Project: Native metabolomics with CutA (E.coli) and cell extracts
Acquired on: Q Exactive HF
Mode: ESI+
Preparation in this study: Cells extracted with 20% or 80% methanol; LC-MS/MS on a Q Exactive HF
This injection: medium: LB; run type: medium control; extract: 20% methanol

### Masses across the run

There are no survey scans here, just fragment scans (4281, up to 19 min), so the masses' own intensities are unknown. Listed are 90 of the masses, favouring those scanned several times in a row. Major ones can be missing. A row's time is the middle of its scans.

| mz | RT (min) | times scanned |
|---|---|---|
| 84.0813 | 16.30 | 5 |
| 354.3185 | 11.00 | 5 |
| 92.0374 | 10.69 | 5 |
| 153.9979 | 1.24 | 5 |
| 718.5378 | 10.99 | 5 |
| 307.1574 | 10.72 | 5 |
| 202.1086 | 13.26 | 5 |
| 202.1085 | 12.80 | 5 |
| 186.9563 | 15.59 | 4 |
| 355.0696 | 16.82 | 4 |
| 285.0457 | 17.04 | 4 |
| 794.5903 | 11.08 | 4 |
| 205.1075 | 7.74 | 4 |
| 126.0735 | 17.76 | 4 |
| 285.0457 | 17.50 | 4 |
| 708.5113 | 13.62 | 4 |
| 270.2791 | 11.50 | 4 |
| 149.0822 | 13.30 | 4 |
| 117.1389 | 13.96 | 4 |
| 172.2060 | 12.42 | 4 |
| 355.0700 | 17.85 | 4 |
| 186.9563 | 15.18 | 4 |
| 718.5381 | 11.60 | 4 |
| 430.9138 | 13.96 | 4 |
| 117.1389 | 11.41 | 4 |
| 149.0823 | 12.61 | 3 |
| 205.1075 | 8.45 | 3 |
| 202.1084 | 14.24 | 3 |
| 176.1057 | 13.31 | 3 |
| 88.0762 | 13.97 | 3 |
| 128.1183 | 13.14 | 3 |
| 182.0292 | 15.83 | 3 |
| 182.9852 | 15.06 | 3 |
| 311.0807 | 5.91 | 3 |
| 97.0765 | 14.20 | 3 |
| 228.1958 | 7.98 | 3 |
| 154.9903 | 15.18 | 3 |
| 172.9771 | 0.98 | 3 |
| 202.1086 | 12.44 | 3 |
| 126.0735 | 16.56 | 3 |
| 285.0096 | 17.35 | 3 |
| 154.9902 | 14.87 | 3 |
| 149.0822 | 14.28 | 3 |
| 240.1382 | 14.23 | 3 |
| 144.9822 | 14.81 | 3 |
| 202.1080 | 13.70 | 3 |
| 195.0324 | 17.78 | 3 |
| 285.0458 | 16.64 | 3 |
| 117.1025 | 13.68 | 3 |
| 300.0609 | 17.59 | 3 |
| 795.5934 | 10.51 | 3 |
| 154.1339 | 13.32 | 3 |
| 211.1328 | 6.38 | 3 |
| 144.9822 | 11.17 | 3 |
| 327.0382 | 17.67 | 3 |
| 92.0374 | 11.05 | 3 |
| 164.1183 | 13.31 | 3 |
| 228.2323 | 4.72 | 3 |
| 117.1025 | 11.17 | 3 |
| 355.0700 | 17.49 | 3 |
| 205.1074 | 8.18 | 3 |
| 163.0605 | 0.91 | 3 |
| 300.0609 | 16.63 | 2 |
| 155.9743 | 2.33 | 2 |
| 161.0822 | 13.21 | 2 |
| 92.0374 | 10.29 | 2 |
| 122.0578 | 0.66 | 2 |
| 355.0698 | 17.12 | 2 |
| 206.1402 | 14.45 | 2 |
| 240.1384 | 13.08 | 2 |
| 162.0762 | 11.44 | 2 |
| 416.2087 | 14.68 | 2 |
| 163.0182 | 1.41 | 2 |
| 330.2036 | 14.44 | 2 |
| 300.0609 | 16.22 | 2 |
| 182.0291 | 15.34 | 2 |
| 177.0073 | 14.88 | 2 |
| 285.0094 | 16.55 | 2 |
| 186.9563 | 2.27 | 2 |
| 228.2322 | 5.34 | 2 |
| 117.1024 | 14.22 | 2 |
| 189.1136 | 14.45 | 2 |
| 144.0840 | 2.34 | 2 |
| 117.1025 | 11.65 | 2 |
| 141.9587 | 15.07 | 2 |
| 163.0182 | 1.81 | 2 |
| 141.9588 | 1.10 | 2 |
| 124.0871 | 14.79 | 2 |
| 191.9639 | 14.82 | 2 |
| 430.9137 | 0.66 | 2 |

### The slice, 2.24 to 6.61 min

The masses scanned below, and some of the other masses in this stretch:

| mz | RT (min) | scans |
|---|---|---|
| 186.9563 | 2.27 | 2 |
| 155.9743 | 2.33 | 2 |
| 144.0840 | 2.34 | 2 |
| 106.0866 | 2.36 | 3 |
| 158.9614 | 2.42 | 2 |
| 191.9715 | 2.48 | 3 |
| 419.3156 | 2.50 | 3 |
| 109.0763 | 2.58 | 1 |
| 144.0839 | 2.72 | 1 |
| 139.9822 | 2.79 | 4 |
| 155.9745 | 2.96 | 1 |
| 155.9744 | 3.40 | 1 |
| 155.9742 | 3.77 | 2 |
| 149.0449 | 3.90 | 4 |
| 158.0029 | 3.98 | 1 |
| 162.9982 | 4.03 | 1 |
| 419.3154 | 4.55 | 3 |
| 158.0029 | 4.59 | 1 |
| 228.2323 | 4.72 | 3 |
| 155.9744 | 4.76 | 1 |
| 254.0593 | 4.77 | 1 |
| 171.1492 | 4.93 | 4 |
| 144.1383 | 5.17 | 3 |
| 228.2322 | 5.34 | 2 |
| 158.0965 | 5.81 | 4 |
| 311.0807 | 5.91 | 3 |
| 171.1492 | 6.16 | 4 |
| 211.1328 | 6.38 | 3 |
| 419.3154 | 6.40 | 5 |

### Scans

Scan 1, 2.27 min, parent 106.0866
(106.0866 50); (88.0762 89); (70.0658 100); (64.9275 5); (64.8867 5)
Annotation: [M+H]+ of C4H11NO2, probably Diethanolamine, OCCNCCO. Class: Organonitrogen compounds.
Peak assignments:
106.0866: C4H12NO2+ precursor
88.0762: C4H10NO+ (loss of H2O)
70.0658: C4H8N+ (loss of 2 H2O)
Structure candidates for C4H11NO2 [M+H]+, most likely first:
Diethanolamine, OCCNCCO, p=87%
none of these, p=13%

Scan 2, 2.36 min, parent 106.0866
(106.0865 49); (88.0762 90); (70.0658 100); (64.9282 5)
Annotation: [M+H]+ of C4H11NO2, probably Diethanolamine, OCCNCCO. Class: Organonitrogen compounds.
Peak assignments:
106.0865: C4H12NO2+ precursor
88.0762: C4H10NO+ (loss of H2O)
70.0658: C4H8N+ (loss of 2 H2O)
Structure candidates for C4H11NO2 [M+H]+, most likely first:
Diethanolamine, OCCNCCO, p=87%
none of these, p=13%

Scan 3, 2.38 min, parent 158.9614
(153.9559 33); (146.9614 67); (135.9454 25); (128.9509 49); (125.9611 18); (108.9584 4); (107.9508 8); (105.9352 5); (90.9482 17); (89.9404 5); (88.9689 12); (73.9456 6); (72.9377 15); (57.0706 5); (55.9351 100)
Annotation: Reads as salt cluster ion.

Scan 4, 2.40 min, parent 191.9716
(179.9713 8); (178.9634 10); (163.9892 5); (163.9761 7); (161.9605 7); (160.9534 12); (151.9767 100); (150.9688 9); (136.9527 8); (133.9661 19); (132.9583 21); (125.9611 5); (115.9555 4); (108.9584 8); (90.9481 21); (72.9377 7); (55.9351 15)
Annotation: Reads as inorganic or metal-containing ion.

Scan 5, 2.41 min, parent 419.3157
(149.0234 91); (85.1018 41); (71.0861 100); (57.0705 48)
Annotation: Fragments with one fitting formula: 149.0234 C8H5O3+, 85.1018 C6H13+, 71.0861 C5H11+. Formula: undetermined. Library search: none.

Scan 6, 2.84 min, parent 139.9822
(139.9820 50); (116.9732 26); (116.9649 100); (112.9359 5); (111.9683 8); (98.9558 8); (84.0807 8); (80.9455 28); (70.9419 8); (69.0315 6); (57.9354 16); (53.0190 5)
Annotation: Reads as inorganic or metal-containing ion.

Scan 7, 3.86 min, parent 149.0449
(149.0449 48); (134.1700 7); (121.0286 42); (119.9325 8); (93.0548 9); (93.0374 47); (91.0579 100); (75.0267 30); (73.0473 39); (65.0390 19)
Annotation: Fragments with one fitting formula: 93.0548 C3H9O3+. Formula: undetermined. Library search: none.

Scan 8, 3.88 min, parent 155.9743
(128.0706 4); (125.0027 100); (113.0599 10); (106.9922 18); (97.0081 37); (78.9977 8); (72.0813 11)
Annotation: Formula: undetermined. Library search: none.

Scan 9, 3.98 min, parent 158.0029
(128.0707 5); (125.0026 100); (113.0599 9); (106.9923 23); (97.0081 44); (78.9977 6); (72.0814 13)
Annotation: Formula: undetermined. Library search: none.

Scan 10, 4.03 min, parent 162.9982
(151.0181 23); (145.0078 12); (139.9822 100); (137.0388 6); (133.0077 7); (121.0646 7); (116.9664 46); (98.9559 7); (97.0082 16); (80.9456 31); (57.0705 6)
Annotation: Formula: undetermined. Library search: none.

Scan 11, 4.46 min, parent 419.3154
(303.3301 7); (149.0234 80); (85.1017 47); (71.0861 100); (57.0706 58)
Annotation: Fragments with one fitting formula: 85.1017 C6H13+, 71.0861 C5H11+. Formula: undetermined. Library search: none.

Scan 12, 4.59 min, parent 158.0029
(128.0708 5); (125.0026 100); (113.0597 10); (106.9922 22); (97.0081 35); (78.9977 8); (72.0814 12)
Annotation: Formula: undetermined. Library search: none.

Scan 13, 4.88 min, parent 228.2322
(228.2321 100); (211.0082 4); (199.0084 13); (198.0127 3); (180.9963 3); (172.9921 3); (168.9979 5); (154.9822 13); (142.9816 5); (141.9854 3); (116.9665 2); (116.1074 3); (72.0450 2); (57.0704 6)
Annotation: Ion formula probably C14H30NO+. This spectrum alone may not be enough to confirm it.

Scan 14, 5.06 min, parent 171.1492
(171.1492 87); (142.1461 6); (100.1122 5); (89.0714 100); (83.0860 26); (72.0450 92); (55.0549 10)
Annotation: C9H19N2O+; most likely C9H18N2O as [M+H]+. No structure assigned.
Peak assignments:
171.1492: C9H19N2O+ precursor
100.1122: C6H14N+ (loss of C3H5NO)
89.0714: C3H9N2O+ (loss of C6H10)
83.0860: C6H11+ (loss of C3H8N2O)
72.0450: C3H6NO+ (loss of C6H13N)
55.0549: C4H7+
Structure candidates for C9H18N2O [M+H]+, most likely first:
3-Cyclohexyl-1,1-dimethylurea, CN(C)C(=O)NC1CCCCC1, p=28%
none of these, p=72%

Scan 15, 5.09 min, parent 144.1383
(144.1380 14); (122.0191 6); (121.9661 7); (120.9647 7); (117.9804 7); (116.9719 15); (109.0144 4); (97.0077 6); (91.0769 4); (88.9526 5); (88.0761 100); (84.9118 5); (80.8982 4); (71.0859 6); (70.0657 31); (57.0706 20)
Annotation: Tentatively Valnoctamide, CCC(C)C(CC)C(N)=O (C8H17NO, [M+H]+). This scan alone may not settle the call.
Peak assignments:
144.1380: C8H18NO+ precursor
88.0761: C4H10NO+ (loss of C4H8)
71.0859: C5H11+ (loss of C3H7NO)
70.0657: C4H8N+ (loss of C4H10O)
57.0706: C4H9+ (loss of C4H9NO)
Structure candidates for C8H17NO [M+H]+, most likely first:
Valnoctamide, CCC(C)C(CC)C(N)=O, p=57%
1-tert-butylpyrrolidin-3-ol, CC(C)(C)N1CCC(O)C1, p=4%
none of these, p=39%

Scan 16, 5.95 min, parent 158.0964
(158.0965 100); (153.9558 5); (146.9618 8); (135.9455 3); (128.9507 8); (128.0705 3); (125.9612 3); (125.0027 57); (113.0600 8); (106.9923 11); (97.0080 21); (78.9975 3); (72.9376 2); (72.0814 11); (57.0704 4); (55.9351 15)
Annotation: Fragments with one fitting formula: 57.0704 C4H9+. Formula: undetermined. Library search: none.

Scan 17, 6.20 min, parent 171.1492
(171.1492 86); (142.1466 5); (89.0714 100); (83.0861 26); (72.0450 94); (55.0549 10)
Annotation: C9H19N2O+; most likely C9H18N2O as [M+H]+. No structure assigned.
Peak assignments:
171.1492: C9H19N2O+ precursor
89.0714: C3H9N2O+ (loss of C6H10)
83.0861: C6H11+ (loss of C3H8N2O)
72.0450: C3H6NO+ (loss of C6H13N)
55.0549: C4H7+
Structure candidates for C9H18N2O [M+H]+, most likely first:
3-Cyclohexyl-1,1-dimethylurea, CN(C)C(=O)NC1CCCCC1, p=28%
none of these, p=72%

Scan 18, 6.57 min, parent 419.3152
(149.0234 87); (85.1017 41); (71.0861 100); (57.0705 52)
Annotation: Fragments with one fitting formula: 149.0234 C8H5O3+, 85.1017 C6H13+, 71.0861 C5H11+. Formula: undetermined. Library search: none.

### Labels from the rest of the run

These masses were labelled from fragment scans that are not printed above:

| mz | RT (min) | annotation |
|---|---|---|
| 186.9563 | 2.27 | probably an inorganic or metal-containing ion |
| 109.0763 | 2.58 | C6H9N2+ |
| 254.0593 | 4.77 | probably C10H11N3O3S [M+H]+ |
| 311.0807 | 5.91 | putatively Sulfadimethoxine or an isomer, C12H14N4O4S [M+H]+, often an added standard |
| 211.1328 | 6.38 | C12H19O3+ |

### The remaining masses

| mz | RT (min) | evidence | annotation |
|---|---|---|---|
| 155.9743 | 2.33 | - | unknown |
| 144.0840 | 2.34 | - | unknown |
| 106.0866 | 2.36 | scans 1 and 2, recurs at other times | likely Diethanolamine, C4H11NO2 [M+H]+, usually a lab contaminant (perhaps background, or a peak's tail) |
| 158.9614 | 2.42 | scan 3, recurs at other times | probably a salt cluster ion (perhaps background, or a peak's tail) |
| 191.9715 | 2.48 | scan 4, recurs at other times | probably an inorganic or metal-containing ion (perhaps background, or a peak's tail) |
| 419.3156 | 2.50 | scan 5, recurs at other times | unknown (perhaps background, or a peak's tail) |
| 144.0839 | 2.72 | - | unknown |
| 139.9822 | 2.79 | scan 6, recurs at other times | probably an inorganic or metal-containing ion (perhaps background, or a peak's tail) |
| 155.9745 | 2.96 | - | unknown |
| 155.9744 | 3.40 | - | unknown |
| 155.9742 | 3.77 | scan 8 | unknown |
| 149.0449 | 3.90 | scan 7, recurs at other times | unknown (perhaps background, or a peak's tail) |
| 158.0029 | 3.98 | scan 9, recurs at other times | unknown (perhaps background, or a peak's tail) |
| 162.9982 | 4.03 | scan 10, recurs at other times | unknown (perhaps background, or a peak's tail) |
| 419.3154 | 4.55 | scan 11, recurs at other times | unknown (perhaps background, or a peak's tail) |
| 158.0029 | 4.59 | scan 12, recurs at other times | unknown (perhaps background, or a peak's tail) |
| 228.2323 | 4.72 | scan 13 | tentatively C14H30NO+ |
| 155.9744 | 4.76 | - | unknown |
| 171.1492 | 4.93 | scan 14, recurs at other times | probably C9H18N2O [M+H]+ (perhaps background, or a peak's tail) |
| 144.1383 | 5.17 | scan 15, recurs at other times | tentatively Valnoctamide, C8H17NO [M+H]+ (perhaps background, or a peak's tail) |
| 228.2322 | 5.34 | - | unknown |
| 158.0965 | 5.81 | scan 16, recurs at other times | unknown (perhaps background, or a peak's tail) |
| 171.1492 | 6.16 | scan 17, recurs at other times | probably C9H18N2O [M+H]+ (perhaps background, or a peak's tail) |
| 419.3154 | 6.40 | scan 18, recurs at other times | unknown (perhaps background, or a peak's tail) |